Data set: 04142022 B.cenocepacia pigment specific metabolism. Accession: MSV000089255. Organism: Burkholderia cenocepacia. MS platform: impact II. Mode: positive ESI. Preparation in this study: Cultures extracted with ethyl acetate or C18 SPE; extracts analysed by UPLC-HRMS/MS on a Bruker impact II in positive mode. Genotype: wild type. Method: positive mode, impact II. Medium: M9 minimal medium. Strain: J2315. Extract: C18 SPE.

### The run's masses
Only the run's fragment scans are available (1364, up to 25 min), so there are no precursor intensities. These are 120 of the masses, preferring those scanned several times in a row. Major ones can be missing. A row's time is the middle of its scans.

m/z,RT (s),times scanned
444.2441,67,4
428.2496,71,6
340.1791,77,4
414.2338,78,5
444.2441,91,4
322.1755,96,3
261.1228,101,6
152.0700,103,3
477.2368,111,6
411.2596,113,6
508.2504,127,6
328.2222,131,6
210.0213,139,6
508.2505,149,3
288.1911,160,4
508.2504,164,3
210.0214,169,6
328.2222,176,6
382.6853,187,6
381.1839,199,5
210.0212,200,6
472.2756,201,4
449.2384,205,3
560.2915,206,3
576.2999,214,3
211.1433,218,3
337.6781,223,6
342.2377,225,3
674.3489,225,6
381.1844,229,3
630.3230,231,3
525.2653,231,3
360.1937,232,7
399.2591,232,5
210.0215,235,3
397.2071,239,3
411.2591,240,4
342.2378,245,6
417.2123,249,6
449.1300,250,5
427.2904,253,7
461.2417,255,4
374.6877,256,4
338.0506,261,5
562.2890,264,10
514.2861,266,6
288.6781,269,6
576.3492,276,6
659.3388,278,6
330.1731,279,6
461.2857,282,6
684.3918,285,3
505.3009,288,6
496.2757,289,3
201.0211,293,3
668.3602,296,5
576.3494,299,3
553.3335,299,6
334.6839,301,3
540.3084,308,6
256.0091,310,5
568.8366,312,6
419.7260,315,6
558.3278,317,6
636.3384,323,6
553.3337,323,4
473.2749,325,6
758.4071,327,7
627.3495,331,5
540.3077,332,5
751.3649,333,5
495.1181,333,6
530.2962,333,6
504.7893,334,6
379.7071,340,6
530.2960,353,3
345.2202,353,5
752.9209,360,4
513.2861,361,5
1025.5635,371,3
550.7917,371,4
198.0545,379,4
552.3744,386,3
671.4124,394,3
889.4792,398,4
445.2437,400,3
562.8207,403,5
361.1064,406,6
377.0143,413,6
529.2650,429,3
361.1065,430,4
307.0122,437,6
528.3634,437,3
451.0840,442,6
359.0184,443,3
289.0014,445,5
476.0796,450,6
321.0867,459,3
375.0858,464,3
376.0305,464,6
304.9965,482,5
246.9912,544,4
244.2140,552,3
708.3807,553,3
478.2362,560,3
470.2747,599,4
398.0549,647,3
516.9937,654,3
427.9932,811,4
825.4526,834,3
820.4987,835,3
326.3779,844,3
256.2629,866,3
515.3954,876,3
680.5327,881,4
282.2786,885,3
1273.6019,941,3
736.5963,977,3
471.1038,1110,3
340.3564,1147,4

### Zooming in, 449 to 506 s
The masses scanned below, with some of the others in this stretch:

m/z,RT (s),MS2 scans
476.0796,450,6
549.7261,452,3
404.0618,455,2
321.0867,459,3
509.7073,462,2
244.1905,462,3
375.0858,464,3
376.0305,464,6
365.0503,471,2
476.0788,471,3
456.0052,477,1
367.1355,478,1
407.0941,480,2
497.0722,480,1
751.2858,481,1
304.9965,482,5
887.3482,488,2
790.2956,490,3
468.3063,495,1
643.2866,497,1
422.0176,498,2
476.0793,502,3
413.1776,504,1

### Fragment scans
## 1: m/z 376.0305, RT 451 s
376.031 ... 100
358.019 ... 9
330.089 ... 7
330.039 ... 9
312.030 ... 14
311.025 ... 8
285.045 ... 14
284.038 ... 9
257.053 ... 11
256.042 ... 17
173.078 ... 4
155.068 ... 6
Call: Best ion formula, uncertain: C17H14NO5S2+. This scan alone may not settle the call.

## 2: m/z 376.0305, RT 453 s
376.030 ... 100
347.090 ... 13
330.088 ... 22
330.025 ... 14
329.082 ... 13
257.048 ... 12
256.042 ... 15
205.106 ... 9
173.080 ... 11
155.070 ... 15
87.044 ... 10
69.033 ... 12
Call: Best ion formula, uncertain: C17H14NO5S2+. This scan alone may not settle the call.

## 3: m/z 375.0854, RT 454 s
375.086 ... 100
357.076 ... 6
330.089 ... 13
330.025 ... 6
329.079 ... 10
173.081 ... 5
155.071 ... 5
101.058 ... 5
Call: Best ion formula, uncertain: C22H15O6+. Estimated probability 0.74.
Peak formulas, by exact mass:
375.086 = precursor
357.076 = C22H13O5+ loss of H2O
330.089 = C21H14O4+•
329.079 = C21H13O4+ loss of CH2O2
Structure candidates for C22H14O6 [M+H]+, most likely first:
Elliptinone, CC1=CC(=O)c2c(ccc(-c3ccc4c(c3O)C(=O)C=C(C)C4=O)c2O)C1=O 42%
O=Cc1ccc(C2OC2O)c(-c2c3ccc(=O)cc-3oc3cc(O)ccc23)c1 5%
something else 53%

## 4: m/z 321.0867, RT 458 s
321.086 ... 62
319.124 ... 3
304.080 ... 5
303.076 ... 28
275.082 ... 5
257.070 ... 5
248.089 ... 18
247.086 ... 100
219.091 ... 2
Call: Ion C18H13N2O4+, likely [M+H]+ of C18H12N2O4; structure open. Estimated probability 0.73.
Peak formulas, by exact mass:
321.086 = precursor
303.076 = C18H11N2O3+ loss of H2O
257.070 = C17H9N2O+ loss of CH2O2 + H2O
247.086 = C16H11N2O+ loss of C2H2O3

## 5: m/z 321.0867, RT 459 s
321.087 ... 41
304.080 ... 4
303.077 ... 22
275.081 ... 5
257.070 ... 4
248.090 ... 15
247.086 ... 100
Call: Ion C18H13N2O4+, likely [M+H]+ of C18H12N2O4; structure open. Estimated probability 0.73.
Peak formulas, by exact mass:
321.087 = precursor
303.077 = C18H11N2O3+ loss of H2O
275.081 = C17H11N2O2+ loss of CH2O2
257.070 = C17H9N2O+ loss of CH2O2 + H2O
247.086 = C16H11N2O+ loss of C2H2O3

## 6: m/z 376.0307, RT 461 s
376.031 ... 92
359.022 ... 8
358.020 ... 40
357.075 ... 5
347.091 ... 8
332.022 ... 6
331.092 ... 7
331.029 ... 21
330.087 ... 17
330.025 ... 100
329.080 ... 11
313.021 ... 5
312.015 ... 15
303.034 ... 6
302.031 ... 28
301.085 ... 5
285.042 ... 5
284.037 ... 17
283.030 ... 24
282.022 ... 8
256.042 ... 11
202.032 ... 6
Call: Ion C17H14NO5S2+, likely [M+H]+ of C17H13NO5S2; structure open. Estimated probability 0.71.
Peak formulas, by exact mass:
376.031 = precursor
358.020 = C17H12NO4S2+ loss of H2O
330.025 = C16H12NO3S2+ loss of CH2O2
312.015 = C16H10NO2S2+ loss of CH2O2 + H2O
284.037 = C15H10NO3S+ loss of C2H4O2S
283.030 = C15H9NO3S+•
282.022 = C15H8NO3S+ loss of C2H6O2S
256.042 = C14H10NO2S+
202.032 = C11H8NOS+

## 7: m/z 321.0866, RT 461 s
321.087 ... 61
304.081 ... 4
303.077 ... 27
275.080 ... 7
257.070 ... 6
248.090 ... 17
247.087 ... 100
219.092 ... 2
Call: Ion C18H13N2O4+, likely [M+H]+ of C18H12N2O4; structure open. Estimated probability 0.73.
Peak formulas, by exact mass:
321.087 = precursor
275.080 = C17H11N2O2+ loss of CH2O2
257.070 = C17H9N2O+ loss of CH2O2 + H2O
247.087 = C16H11N2O+ loss of C2H2O3

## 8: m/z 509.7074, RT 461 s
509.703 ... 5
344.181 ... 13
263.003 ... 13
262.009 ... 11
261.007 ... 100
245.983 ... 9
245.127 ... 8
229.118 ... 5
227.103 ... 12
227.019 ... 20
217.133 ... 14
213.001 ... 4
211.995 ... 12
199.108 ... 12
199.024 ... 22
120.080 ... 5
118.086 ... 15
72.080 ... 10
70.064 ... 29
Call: Fragments with one fitting formula: 118.086 C5H12NO2+, 72.080 C4H10N+, 70.064 C4H8N+. Possible markers: 70.064 (proline immonium). Formula: undetermined. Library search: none.

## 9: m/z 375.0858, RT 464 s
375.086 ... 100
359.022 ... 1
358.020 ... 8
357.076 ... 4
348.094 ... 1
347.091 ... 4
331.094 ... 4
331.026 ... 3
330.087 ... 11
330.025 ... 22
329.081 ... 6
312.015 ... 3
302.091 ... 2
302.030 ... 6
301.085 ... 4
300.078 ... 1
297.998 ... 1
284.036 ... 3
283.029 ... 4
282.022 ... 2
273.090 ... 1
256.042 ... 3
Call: Ion C22H15O6+, likely [M+H]+ of C22H14O6; structure open.

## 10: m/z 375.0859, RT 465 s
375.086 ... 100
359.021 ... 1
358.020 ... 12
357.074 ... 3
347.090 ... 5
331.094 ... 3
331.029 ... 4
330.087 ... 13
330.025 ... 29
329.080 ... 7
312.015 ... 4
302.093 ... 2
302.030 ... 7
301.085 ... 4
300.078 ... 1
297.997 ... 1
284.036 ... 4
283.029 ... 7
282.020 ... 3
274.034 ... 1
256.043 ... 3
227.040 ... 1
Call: Ion C22H15O6+, likely [M+H]+ of C22H14O6; structure open.

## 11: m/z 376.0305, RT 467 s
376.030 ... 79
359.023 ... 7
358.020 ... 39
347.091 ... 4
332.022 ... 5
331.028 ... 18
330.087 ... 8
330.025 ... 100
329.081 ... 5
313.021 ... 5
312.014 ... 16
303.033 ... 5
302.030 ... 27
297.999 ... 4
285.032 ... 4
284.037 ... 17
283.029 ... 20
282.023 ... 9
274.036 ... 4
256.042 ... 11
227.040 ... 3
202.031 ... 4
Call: Ion C17H14NO5S2+, likely [M+H]+ of C17H13NO5S2; structure open. Estimated probability 0.71.
Peak formulas, by exact mass:
376.030 = precursor
358.020 = C17H12NO4S2+ loss of H2O
330.025 = C16H12NO3S2+ loss of CH2O2
312.014 = C16H10NO2S2+ loss of CH2O2 + H2O
302.030 = C15H12NO2S2+ loss of C2H2O3
297.999 = C15H8NO2S2+ loss of C2H6O3
284.037 = C15H10NO3S+ loss of C2H4O2S
283.029 = C15H9NO3S+•
274.036 = C14H12NOS2+
256.042 = C14H10NO2S+
202.031 = C11H8NOS+

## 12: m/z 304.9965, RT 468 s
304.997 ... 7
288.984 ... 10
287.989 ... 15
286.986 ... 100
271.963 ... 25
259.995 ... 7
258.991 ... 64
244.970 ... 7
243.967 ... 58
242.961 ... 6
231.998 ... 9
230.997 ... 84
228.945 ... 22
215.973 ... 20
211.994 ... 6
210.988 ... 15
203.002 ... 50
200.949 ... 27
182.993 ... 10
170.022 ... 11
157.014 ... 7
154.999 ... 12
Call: Best ion formula, uncertain: C11H13O4S3+. Estimated probability 0.59.
Peak formulas, by exact mass:
304.997 = precursor
286.986 = C11H11O3S3+ loss of H2O
271.963 = C10H8O3S3+•
258.991 = C10H11O2S3+ loss of CH2O2
243.967 = C9H8O2S3+•
230.997 = C9H11OS3+ loss of C2H2O3
215.973 = C8H8OS3+•
210.988 = C9H7O2S2+ loss of C2H6O2S
203.002 = C8H11S3+
200.949 = C7H5OS3+
182.993 = C8H7OS2+
170.022 = C8H10S2+•
157.014 = C7H9S2+
154.999 = C7H7S2+
Structure candidates for C11H12O4S3 [M+H]+, most likely first:
CSC1=C(CC(=O)O)C(=O)C(SC)=C(SC)C1=O (in silico) 12%
something else 88%

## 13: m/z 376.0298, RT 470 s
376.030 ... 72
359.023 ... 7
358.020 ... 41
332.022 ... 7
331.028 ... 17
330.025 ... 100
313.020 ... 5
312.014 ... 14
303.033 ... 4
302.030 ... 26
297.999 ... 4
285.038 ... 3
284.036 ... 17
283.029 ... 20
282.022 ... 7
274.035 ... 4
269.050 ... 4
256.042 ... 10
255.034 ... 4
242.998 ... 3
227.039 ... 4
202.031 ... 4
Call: Ion C17H14NO5S2+, likely [M+H]+ of C17H13NO5S2; structure open. Estimated probability 0.71.
Peak formulas, by exact mass:
376.030 = precursor
358.020 = C17H12NO4S2+ loss of H2O
330.025 = C16H12NO3S2+ loss of CH2O2
312.014 = C16H10NO2S2+ loss of CH2O2 + H2O
302.030 = C15H12NO2S2+ loss of C2H2O3
284.036 = C15H10NO3S+ loss of C2H4O2S
283.029 = C15H9NO3S+•
282.022 = C15H8NO3S+ loss of C2H6O2S
274.035 = C14H12NOS2+
256.042 = C14H10NO2S+
202.031 = C11H8NOS+

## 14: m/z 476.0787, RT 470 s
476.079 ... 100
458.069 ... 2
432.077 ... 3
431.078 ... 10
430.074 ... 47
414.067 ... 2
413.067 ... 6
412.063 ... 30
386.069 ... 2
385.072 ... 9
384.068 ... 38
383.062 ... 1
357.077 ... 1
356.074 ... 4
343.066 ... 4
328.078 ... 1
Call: Neutral losses: CH2O2 to 430.074, CH2O2 + H2O to 412.063. Formula: undetermined. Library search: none.

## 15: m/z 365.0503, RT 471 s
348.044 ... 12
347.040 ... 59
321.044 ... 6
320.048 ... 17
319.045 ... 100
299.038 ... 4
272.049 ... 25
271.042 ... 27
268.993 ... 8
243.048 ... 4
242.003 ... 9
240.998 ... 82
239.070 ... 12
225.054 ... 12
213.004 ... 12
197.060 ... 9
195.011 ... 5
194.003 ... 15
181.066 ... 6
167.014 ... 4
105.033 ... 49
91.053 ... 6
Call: Neutral losses: H2O to 347.040, CH2O2 to 319.045. Fragments with one fitting formula: 91.053 C7H7+. Formula: undetermined. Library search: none.

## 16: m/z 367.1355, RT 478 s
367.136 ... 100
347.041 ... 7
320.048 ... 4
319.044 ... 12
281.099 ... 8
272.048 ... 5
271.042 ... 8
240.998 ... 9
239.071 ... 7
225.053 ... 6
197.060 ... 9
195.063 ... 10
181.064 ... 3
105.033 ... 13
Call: Ion formula C16H24NaO8+; adduct and structure open. Estimated probability 0.95.
Peak formulas, by exact mass:
367.136 = precursor
281.099 = C12H18NaO6+ loss of C4H6O2
271.042 = C9H12NaO8+ loss of C7H12
225.053 = C14H9O3+
195.063 = C8H12NaO4+
181.064 = C13H9O+
105.033 = C7H5O+

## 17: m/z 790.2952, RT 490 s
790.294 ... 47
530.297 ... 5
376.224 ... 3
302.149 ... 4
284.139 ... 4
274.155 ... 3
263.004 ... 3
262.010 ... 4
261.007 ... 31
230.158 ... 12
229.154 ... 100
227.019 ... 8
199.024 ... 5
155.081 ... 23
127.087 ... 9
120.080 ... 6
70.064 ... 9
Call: Fragments with one fitting formula: 155.081 C7H11N2O2+, 127.087 C6H11N2O+, 120.080 C8H10N+, 70.064 C4H8N+. Formula: undetermined. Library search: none.

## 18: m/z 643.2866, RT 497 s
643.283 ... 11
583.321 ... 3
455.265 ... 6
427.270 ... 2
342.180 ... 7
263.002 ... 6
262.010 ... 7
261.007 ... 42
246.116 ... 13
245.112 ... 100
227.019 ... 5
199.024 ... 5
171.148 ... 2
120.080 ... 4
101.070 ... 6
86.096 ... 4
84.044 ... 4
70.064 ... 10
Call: Level 4: C32H40F2N6O4S | [M+H]+.
Peak formulas, by exact mass:
643.283 = precursor
101.070 = C4H9N2O+
70.064 = C4H8N+

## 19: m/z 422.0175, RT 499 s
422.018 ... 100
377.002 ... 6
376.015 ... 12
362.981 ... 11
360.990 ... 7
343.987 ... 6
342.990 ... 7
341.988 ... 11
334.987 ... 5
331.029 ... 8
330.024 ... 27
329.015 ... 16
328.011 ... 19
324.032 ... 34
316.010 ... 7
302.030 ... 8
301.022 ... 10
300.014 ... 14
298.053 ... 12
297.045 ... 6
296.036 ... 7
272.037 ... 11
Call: Formula: undetermined. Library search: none.

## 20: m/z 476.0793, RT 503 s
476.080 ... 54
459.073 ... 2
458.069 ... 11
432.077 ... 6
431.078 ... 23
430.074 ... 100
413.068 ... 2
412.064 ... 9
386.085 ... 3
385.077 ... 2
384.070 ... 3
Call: Neutral losses: H2O to 458.069, CH2O2 to 430.074. Formula: undetermined. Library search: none.

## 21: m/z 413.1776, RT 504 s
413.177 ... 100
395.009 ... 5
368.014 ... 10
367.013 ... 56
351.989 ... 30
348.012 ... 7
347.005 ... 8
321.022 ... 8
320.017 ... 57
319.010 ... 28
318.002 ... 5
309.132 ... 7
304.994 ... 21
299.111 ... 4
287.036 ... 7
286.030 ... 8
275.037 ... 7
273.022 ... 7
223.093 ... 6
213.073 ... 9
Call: Best ion formula, uncertain: C18H30NaO9+. This ion alone may not settle the call. Much of the strong signal is not assigned to this ion.

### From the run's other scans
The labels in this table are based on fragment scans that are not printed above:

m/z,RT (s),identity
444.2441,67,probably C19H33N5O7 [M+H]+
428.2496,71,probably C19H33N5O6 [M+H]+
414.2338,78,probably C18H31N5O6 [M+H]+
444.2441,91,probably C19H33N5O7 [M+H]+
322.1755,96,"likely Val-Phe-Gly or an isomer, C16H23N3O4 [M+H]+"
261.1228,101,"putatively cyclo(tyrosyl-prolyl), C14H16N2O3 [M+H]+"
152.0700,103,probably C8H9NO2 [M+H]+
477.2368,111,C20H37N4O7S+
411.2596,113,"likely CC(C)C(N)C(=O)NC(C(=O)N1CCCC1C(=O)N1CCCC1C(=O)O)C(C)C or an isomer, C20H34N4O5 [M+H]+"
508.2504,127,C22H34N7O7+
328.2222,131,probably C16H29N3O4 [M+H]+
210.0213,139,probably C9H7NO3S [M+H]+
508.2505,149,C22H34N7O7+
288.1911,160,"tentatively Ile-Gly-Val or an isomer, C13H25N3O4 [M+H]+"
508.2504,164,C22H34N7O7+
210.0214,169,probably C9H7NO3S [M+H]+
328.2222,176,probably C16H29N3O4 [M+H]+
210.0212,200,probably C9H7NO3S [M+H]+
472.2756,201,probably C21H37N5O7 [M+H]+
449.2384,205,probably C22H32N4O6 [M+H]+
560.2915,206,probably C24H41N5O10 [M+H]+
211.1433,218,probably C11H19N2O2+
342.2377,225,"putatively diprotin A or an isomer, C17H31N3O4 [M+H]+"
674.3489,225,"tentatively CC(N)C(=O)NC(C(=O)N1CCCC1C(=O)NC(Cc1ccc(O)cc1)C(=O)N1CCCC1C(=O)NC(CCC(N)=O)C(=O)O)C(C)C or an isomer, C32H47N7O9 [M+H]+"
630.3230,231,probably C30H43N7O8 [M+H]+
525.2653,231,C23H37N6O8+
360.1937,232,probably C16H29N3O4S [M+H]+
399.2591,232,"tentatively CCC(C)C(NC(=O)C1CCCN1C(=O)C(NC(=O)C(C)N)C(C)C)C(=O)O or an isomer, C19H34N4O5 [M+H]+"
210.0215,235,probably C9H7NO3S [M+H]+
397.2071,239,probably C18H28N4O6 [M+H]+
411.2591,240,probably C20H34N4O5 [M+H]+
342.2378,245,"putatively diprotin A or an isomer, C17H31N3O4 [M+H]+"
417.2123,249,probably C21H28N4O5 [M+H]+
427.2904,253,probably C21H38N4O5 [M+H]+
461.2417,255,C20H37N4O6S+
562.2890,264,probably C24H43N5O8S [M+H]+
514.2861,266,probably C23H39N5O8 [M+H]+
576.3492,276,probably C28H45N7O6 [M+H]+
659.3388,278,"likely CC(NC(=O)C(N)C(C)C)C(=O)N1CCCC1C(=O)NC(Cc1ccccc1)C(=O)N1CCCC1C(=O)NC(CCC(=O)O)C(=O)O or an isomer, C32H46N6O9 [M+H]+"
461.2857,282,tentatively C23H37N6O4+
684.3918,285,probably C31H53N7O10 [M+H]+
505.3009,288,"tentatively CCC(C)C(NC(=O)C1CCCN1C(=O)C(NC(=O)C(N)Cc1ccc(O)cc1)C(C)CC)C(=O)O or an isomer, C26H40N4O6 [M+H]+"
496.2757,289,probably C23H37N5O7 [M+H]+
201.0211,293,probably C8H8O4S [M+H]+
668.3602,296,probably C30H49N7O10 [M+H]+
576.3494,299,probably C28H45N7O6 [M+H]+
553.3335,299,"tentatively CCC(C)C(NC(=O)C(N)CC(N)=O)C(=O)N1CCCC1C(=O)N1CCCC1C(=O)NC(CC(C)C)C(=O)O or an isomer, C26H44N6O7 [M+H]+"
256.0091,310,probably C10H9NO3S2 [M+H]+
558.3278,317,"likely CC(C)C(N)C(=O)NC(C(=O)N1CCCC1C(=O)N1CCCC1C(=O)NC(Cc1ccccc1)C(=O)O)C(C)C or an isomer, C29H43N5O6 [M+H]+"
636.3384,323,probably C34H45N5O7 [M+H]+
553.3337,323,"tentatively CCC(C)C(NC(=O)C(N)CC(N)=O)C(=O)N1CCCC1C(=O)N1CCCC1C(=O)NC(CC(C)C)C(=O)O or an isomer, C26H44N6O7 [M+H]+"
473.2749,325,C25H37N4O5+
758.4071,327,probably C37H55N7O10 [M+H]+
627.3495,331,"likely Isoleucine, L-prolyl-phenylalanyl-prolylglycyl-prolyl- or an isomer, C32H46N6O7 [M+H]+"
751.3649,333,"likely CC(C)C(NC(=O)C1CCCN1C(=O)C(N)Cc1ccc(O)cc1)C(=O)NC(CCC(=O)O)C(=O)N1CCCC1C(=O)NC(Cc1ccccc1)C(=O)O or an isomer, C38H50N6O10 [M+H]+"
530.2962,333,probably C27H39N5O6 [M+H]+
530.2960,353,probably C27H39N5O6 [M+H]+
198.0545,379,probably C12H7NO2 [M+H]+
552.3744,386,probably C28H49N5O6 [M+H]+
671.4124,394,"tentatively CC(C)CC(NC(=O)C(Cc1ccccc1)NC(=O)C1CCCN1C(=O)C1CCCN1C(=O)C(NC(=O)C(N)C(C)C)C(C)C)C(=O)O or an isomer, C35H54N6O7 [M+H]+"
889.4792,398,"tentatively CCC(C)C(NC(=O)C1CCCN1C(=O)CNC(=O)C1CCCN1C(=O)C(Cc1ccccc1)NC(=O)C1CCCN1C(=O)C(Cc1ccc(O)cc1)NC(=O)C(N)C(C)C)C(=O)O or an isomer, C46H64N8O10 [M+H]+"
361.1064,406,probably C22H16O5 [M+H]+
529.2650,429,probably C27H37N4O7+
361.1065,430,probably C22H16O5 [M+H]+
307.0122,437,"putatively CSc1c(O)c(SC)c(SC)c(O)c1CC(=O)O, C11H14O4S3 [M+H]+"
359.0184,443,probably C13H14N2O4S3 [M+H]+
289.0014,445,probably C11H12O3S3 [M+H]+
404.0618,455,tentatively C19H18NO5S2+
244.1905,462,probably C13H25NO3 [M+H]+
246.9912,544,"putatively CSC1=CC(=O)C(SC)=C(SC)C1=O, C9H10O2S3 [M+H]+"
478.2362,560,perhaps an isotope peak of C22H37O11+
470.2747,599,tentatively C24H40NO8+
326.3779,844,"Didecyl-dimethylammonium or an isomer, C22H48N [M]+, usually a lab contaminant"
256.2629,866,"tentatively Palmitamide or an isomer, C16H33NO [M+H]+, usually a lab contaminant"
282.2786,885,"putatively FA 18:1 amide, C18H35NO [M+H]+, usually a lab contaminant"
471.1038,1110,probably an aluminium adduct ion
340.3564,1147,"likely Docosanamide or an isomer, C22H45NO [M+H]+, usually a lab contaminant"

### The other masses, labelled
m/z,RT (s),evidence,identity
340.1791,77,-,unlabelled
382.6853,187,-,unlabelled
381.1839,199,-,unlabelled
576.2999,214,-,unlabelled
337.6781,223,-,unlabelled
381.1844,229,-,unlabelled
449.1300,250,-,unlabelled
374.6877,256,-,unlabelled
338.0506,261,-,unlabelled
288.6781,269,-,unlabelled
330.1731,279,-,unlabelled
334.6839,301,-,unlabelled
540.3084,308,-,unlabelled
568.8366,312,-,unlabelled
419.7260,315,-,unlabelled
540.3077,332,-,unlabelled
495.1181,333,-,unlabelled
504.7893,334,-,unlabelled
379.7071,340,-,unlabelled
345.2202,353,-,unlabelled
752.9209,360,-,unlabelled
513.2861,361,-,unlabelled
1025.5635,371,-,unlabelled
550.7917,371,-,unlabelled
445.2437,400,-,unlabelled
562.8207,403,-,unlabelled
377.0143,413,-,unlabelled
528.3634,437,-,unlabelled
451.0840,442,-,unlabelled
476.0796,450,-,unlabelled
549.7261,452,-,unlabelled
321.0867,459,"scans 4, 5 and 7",probably C18H12N2O4 [M+H]+
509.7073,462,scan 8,unlabelled
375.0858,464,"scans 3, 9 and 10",probably C22H14O6 [M+H]+
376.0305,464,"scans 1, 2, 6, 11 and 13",probably C17H13NO5S2 [M+H]+
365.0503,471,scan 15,unlabelled
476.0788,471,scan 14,unlabelled
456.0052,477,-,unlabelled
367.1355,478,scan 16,C16H24NaO8+
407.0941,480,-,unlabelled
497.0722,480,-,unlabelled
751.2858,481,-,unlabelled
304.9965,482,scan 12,tentatively C11H13O4S3+
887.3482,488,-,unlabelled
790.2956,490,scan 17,unlabelled
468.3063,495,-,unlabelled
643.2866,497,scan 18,probably C32H40F2N6O4S [M+H]+
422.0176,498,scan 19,unlabelled
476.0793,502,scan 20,unlabelled
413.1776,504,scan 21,tentatively C18H30NaO9+ (the spectrum may be mixed)
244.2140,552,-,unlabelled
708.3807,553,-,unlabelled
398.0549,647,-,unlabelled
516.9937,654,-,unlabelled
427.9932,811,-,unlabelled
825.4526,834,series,"likely a PEG-type polymer or detergent, in a series with steps of C2H4O"
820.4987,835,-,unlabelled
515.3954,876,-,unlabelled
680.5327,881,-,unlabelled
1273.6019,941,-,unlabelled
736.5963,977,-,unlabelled